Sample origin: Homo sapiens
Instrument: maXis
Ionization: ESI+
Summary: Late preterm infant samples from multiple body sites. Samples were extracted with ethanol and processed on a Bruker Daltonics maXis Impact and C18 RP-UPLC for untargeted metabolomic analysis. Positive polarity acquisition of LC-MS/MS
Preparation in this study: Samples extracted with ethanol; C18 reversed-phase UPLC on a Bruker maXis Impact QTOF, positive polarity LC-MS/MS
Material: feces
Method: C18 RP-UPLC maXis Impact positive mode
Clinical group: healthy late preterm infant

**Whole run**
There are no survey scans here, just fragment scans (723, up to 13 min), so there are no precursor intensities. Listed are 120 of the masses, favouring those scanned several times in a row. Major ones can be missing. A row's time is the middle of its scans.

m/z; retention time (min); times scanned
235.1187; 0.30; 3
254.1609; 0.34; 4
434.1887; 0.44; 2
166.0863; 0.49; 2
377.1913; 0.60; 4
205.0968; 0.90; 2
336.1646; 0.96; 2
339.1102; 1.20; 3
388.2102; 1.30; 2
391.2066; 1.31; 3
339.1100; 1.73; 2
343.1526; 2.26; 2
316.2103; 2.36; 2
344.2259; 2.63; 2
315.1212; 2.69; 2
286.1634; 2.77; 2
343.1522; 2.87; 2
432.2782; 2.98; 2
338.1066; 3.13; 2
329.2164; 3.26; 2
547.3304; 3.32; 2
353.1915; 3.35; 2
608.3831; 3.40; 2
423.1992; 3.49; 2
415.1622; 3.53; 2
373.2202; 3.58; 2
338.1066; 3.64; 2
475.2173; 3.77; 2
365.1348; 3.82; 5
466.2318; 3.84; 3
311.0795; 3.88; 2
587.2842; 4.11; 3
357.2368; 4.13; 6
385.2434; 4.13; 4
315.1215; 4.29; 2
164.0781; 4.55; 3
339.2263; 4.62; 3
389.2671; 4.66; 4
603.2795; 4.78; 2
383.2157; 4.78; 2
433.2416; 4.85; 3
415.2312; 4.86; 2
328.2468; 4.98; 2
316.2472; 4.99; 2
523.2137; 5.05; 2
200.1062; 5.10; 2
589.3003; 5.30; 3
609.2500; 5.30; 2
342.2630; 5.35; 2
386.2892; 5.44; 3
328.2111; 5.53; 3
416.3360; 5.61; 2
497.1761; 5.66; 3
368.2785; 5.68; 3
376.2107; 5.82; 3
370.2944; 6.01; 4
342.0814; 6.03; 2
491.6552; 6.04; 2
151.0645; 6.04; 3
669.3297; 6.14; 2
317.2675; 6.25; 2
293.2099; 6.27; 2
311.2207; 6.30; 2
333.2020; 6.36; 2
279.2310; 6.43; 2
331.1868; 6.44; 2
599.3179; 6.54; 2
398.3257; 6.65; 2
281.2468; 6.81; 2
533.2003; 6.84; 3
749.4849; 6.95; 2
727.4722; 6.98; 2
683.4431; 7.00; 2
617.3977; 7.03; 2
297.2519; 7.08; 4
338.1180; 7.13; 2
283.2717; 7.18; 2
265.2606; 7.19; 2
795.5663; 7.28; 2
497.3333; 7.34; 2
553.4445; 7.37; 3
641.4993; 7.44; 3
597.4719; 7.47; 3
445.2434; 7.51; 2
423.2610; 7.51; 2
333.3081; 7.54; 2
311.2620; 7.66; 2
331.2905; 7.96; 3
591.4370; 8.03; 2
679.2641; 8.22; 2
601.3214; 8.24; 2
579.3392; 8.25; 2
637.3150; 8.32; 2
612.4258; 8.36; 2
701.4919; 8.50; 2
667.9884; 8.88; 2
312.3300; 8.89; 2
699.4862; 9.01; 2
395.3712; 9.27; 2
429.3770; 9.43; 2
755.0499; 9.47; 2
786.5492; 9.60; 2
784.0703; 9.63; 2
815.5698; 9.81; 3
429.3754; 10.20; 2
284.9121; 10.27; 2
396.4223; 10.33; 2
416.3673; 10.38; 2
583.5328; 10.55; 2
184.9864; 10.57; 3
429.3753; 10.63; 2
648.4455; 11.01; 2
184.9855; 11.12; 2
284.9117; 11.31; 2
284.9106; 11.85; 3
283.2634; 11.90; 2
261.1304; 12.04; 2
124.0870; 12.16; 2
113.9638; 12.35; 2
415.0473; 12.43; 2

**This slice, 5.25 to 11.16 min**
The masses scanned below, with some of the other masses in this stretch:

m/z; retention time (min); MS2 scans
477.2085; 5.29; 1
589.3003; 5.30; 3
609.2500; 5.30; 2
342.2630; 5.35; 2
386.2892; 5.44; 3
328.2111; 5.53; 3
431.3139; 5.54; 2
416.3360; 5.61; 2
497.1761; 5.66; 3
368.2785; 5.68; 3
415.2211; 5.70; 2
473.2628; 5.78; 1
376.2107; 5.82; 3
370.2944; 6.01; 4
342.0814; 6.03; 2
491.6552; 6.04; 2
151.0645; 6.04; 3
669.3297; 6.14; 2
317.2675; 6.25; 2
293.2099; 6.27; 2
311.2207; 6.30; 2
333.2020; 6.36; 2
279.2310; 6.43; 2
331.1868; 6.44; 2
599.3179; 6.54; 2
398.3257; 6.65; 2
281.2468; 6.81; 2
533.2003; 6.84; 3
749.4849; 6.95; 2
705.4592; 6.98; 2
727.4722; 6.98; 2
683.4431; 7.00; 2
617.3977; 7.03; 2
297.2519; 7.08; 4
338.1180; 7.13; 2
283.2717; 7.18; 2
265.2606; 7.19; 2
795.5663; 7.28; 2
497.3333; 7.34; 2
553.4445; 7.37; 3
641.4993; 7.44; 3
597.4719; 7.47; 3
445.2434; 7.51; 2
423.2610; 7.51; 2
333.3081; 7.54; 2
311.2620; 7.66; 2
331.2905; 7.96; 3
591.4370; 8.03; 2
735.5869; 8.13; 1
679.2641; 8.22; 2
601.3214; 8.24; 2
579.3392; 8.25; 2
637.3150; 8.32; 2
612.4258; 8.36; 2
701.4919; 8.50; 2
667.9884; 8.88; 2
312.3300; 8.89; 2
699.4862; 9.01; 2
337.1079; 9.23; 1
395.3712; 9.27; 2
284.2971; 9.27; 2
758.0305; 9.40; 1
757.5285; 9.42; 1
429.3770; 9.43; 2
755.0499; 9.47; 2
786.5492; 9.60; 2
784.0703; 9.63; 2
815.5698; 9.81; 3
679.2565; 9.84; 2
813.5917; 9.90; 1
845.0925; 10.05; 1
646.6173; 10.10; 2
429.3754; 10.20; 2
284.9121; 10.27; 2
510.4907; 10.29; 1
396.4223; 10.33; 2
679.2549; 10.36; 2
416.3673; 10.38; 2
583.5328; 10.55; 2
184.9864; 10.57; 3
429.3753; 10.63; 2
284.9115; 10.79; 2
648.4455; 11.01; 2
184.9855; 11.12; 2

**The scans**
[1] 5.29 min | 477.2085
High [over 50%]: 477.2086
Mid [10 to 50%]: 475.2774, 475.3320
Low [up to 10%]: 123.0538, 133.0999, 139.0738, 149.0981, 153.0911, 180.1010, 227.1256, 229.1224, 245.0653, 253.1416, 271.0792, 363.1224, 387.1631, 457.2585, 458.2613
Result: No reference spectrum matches. Formula: undetermined.

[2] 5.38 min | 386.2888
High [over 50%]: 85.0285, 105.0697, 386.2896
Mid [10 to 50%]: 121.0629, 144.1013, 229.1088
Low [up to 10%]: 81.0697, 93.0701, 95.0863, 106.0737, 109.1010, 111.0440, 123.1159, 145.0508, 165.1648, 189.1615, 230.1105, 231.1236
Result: Peaks explained: 105.0697 C8H9+, 85.0285 C4H5O2+. Fragments are those of a acylcarnitine. Mass fits CAR 14:1;O, C21H39NO5, as [M+H]+.

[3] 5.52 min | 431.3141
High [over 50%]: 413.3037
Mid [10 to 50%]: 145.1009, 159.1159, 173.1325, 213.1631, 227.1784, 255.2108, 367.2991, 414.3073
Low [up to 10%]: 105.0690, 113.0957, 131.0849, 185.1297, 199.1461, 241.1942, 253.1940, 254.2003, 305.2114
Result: Assigned product ions: 413.3037 C27H41O3+, 367.2991 C26H39O+, 255.2108 C19H27+, 145.1009 C11H13+. Ion formula C27H43O4+; adduct and structure open. Confidence 1.00.

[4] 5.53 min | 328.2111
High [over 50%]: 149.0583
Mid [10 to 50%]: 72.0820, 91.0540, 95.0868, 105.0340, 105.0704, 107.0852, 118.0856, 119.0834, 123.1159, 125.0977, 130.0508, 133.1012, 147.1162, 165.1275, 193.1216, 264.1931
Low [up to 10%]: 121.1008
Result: Assigned product ions: 149.0583 C9H9O2+, 147.1162 C11H15+, 133.1012 C10H13+. Ion formula C17H30NO5+; adduct and structure open. Confidence 0.99.

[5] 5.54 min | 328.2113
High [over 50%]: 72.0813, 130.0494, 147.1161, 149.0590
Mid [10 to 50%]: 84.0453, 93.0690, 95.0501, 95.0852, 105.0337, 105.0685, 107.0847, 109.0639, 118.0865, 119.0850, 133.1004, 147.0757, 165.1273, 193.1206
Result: Assigned ions: 149.0590 C9H9O2+, 147.1161 C11H15+, 130.0494 C5H8NO3+, 118.0865 C5H12NO2+, 105.0337 C7H5O+, 72.0813 C4H10N+. Ion formula C17H30NO5+; adduct and structure open. Confidence 0.99.

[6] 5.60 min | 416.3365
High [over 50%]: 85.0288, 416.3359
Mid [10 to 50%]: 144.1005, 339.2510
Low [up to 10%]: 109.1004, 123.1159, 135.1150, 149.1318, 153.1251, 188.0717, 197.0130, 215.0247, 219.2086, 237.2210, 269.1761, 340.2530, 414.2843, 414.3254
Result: Fragments: 339.2510 C20H35O4+, 144.1005 C7H14NO2+, 85.0288 C4H5O2+. CAR 16:0;O, C23H45NO5, [M+H]+; acylcarnitine by its class-specific fragments.

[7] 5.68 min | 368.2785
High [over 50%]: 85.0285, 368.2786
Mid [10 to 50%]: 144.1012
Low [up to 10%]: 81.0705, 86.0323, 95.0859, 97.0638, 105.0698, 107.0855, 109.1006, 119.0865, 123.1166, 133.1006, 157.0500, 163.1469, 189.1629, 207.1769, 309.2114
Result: Fragments: 189.1629 C14H21+, 144.1012 C7H14NO2+, 133.1006 C10H13+, 85.0285 C4H5O2+. Ion formula C21H38NO4+; adduct and structure open. Confidence 1.00.

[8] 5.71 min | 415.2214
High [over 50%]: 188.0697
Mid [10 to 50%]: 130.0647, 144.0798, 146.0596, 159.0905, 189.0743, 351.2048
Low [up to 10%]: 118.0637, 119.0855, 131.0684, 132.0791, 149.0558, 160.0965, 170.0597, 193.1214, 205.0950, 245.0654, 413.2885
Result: Assigned product ions: 188.0697 C11H10NO2+, 159.0905 C10H11N2+, 146.0596 C9H8NO+. Ion C23H31N2O5+, likely [M+H]+ of C23H30N2O5; structure open. Confidence 0.96.

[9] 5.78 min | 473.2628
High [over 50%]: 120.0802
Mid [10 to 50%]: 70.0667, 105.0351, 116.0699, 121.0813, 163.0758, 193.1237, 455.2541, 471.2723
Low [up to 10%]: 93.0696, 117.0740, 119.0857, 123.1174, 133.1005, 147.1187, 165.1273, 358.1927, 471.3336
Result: Ion C26H37N2O6+, likely [M+H]+ of C26H36N2O6; structure open. A better scan would help confirm this. Confidence 0.75.

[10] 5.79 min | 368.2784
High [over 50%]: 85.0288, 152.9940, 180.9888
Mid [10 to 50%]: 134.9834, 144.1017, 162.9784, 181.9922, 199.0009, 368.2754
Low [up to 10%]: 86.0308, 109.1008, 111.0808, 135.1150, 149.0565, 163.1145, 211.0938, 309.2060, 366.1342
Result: Assigned product ions: 309.2060 C18H29O4+, 144.1017 C7H14NO2+, 111.0808 C7H11O+, 109.1008 C8H13+, 85.0288 C4H5O2+. Lipid: CAR 14:2 (C21H37NO4, [M+H]+).

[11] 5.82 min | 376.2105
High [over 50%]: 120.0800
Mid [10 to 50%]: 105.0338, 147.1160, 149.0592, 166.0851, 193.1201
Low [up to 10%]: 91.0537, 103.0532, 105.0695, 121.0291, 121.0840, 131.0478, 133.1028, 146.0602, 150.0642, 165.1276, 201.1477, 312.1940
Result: Assigned product ions: 201.1477 C11H21O3+, 166.0851 C9H12NO2+, 149.0592 C9H9O2+, 147.1160 C11H15+, 120.0800 C8H10N+, 105.0338 C7H5O+. Ion C21H30NO5+, likely [M+H]+ of C21H29NO5; structure open. Confidence 0.93. Likely class: Carboxylic acids and derivatives.

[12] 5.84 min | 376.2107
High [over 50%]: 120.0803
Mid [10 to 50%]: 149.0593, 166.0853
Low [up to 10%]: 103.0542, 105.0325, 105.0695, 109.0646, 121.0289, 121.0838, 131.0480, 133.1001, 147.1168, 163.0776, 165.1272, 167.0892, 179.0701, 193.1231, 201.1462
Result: Peaks explained: 166.0853 C9H12NO2+, 120.0803 C8H10N+. Level 3: related to the [M+H]+ ion of a known compound, CCCCCCCCCC(=O)N=C(Cc1ccccc1)C(=O)O, with +C2H2O2 (+58.0055 Da). Likely C21H29NO5, observed as [M+H]+. Treat the relationship as a lead only.

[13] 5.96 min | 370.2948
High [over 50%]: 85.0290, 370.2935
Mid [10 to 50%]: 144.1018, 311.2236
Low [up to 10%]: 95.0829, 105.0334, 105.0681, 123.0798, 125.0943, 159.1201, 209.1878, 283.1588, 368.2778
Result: Peaks explained: 144.1018 C7H14NO2+, 123.0798 C8H11O+, 105.0334 C7H5O+, 85.0290 C4H5O2+. Level 3: CAR 14:1 | C21H39NO4 | [M+H]+.

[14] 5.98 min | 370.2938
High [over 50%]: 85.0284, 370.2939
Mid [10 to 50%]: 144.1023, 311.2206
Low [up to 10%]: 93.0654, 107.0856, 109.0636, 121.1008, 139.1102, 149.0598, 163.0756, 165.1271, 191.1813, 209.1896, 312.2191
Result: Fragment formulas: 311.2206 C18H31O4+, 85.0284 C4H5O2+. acylcarnitine; CAR 14:1; C21H39NO4; [M+H]+.

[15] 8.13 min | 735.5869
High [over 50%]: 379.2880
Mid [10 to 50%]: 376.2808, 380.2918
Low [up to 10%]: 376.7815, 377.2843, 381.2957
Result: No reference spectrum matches. Ranked ion formulas (unconfirmed): C43H79N2O7+ 0.10.

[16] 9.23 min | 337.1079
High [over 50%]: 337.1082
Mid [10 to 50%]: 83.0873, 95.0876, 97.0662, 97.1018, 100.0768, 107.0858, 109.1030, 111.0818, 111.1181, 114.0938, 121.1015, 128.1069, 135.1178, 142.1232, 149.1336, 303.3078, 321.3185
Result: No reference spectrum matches. Formula: undetermined. By mass alone: 142.1232 C8H16NO+, 135.1178 C10H15+, 121.1015 C9H13+, 107.0858 C8H11+, 97.1018 C7H13+.

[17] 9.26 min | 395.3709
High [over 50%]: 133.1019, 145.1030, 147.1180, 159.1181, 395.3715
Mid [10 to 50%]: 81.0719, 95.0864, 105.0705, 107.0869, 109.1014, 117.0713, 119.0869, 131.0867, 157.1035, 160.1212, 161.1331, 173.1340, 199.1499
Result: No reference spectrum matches. Formula: undetermined. By mass alone: 161.1331 C12H17+, 133.1019 C10H13+, 109.1014 C8H13+, 105.0705 C8H9+, 95.0864 C7H11+.

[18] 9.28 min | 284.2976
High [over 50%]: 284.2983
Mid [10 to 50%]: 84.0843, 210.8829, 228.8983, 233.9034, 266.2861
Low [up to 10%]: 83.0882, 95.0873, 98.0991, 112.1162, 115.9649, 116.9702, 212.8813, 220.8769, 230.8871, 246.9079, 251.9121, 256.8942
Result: Reads as inorganic or metal-containing ion. A better scan would help confirm this. Confidence 0.78.

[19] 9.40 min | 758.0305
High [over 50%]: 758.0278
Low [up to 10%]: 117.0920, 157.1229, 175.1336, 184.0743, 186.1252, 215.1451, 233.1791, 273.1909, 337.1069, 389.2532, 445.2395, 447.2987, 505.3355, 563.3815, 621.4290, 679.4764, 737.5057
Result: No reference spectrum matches. Formula: undetermined. By mass alone: 157.1229 C9H17O2+, 117.0920 C6H13O2+.

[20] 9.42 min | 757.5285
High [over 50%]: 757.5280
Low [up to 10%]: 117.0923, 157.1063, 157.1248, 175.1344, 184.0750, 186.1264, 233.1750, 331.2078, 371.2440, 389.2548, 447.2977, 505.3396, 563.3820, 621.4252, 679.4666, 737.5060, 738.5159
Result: Best ion formula, uncertain: C42H75N2NaO6P+. Another ion of the same compound would help confirm this. Confidence 0.81.

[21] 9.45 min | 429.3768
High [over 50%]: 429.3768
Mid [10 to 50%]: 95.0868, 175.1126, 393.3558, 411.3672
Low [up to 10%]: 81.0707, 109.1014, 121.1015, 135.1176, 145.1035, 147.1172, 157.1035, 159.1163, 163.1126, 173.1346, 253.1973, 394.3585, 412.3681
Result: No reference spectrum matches. Formula: undetermined. Losses from the precursor: H2O to 411.3672, 2 H2O to 393.3558. By mass alone: 163.1126 C11H15O+, 159.1163 C12H15+, 147.1172 C11H15+, 135.1176 C10H15+, 81.0707 C6H9+.

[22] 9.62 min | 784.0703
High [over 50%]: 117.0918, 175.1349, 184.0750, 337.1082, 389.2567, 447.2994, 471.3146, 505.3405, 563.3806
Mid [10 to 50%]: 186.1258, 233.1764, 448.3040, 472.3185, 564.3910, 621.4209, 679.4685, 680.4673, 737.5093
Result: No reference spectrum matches. Formula: undetermined. By mass alone: 117.0918 C6H13O2+.

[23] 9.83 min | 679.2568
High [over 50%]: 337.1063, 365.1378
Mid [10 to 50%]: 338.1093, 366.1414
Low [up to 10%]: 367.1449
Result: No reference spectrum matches. Ranked ion formulas (unconfirmed): C33H43O15+ 0.59; C31H44NaO15+ 0.10. Top candidate: [M+H]+ of C33H42O15.

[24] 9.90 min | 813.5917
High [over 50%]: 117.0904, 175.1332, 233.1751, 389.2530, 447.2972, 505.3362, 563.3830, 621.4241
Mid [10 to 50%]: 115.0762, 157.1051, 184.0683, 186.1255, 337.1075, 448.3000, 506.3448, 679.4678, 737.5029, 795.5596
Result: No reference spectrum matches. Formula: undetermined. By mass alone: 115.0762 C6H11O2+.

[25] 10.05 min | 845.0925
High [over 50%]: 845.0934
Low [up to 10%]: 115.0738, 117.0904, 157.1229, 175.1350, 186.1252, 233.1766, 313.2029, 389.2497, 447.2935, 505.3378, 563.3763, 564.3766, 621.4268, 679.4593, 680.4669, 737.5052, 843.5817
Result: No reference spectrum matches. Formula: undetermined. By mass alone: 157.1229 C9H17O2+.

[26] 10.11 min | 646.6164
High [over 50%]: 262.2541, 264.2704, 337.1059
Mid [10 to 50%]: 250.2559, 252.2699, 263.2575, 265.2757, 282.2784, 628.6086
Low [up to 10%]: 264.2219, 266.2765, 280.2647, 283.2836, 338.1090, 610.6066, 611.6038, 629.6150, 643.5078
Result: Ion formula C42H80NO3+; adduct and structure open. A better scan would help confirm this.

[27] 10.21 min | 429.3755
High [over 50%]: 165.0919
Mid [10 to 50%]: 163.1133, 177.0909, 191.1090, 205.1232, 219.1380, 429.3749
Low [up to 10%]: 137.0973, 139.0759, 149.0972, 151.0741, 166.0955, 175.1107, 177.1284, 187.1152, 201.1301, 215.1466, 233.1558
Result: Best ion formula, uncertain: C29H49O2+. A better scan would help confirm this. Confidence 0.83.
Structure candidates for C29H48O2 [M+H]+, most likely first:
C=C(C)CCCC(C)CCCC(C)CCCC1(C)CCc2c(C)c(O)c(C)c(C)c2O1: 28%
none of these: 72%

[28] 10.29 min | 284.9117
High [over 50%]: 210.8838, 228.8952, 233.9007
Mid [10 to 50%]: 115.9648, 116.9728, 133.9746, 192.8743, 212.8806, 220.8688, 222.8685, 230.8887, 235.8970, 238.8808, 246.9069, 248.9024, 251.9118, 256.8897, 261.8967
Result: Reads as inorganic or metal-containing ion. Confidence 0.80.

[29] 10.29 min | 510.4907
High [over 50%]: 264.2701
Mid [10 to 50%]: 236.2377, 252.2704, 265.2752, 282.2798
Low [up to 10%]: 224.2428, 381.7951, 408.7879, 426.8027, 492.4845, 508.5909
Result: Assigned product ions: 282.2798 C18H36NO+, 264.2701 C18H34N+, 236.2377 C16H30N+. A weak lead: Cer 32:1;O2, C32H63NO3, [M+H]+. Confidence 0.58.

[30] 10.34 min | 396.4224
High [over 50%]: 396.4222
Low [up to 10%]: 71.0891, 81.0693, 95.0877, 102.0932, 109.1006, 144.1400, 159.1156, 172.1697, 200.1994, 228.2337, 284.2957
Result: Assigned product ions: 200.1994 C12H26NO+, 172.1697 C10H22NO+. Ion C26H54NO+, likely [M+H]+ of C26H53NO; structure open.

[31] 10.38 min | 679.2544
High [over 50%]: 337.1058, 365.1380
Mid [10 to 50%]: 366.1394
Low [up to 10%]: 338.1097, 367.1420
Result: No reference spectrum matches. Ranked ion formulas (unconfirmed): C28H43N2O17+ 0.11; C31H44NaO15+ 0.10.

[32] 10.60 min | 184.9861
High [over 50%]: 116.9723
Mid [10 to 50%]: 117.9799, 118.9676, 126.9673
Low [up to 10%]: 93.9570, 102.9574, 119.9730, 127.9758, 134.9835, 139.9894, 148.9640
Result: Reads as inorganic or metal-containing ion. Confidence 0.80.

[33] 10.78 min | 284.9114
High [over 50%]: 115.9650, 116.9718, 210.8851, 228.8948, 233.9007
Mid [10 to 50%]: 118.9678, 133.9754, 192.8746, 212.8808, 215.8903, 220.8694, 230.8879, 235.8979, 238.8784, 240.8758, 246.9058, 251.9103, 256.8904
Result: Reads as inorganic or metal-containing ion. Confidence 0.80.

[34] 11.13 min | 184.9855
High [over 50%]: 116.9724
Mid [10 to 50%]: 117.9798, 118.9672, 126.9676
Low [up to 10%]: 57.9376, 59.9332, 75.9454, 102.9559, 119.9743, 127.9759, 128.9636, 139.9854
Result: Reads as inorganic or metal-containing ion. Confidence 0.80.

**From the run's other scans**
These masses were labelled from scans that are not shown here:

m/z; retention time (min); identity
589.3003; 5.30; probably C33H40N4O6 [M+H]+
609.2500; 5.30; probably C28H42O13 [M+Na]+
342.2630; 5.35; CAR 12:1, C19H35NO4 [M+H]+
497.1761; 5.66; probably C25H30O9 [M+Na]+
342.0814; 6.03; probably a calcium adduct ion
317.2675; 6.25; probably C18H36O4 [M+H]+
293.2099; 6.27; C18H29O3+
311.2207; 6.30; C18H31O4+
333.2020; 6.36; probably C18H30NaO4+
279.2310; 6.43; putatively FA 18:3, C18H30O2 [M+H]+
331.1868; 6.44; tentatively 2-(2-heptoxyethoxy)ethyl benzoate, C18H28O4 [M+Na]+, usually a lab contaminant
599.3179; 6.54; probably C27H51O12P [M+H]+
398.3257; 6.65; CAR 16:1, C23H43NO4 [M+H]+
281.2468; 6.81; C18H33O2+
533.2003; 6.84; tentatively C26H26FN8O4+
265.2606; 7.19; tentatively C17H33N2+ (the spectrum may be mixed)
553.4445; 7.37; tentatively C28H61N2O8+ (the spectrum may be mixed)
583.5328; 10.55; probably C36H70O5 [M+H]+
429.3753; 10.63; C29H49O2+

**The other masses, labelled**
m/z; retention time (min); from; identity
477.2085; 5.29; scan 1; unknown
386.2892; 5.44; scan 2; CAR 14:1;O, C21H39NO5 [M+H]+
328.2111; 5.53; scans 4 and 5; C17H30NO5+
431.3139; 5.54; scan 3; C27H43O4+
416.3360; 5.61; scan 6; CAR 16:0;O, C23H45NO5 [M+H]+
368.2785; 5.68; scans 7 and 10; CAR 14:2, C21H37NO4 [M+H]+
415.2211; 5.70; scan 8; probably C23H30N2O5 [M+H]+
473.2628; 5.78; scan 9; probably C26H36N2O6 [M+H]+
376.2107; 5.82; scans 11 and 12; probably C21H29NO5 [M+H]+
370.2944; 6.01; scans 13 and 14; CAR 14:1, C21H39NO4 [M+H]+
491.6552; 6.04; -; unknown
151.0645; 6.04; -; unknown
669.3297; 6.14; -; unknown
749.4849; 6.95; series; probably an ethoxylated polymer, one of a series with steps of C2H4O
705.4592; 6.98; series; probably an ethoxylated polymer, one of a series with steps of C2H4O
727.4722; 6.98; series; probably an ethoxylated polymer, one of a series with steps of C2H4O
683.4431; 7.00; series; probably an ethoxylated polymer, one of a series with steps of C2H4O
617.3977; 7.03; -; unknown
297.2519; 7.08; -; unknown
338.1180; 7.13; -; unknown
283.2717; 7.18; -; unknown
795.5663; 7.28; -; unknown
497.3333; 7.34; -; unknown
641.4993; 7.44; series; probably an ethoxylated polymer, one of a series with steps of C2H4O
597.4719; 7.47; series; probably an ethoxylated polymer, one of a series with steps of C2H4O
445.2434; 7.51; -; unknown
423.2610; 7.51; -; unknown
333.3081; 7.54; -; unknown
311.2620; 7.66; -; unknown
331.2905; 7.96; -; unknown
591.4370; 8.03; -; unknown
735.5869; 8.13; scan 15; unknown
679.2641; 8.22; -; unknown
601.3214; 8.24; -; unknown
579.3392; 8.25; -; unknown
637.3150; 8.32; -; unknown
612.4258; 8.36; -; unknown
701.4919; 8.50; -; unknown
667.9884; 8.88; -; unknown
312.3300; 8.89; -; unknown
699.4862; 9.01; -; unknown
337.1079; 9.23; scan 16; unknown
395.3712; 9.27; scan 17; unknown
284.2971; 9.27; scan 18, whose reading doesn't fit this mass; unknown
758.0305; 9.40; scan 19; unknown
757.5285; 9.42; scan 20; tentatively C42H75N2NaO6P+
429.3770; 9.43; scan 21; unknown
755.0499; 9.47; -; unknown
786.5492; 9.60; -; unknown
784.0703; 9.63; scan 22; unknown
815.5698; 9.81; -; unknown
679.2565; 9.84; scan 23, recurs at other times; unknown (perhaps background, or a peak's tail)
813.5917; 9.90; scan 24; unknown
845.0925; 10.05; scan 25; unknown
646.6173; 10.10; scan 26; probably C42H80NO3+
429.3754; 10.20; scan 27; tentatively C29H49O2+
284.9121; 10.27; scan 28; probably an inorganic or metal-containing ion
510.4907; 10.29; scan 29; tentatively Cer 32:1;O2, C32H63NO3 [M+H]+
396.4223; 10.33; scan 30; probably C26H53NO [M+H]+
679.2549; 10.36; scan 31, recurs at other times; unknown (perhaps background, or a peak's tail)
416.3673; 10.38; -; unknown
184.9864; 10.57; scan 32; probably an inorganic or metal-containing ion
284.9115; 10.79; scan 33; probably an inorganic or metal-containing ion
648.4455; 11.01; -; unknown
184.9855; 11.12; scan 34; probably an inorganic or metal-containing ion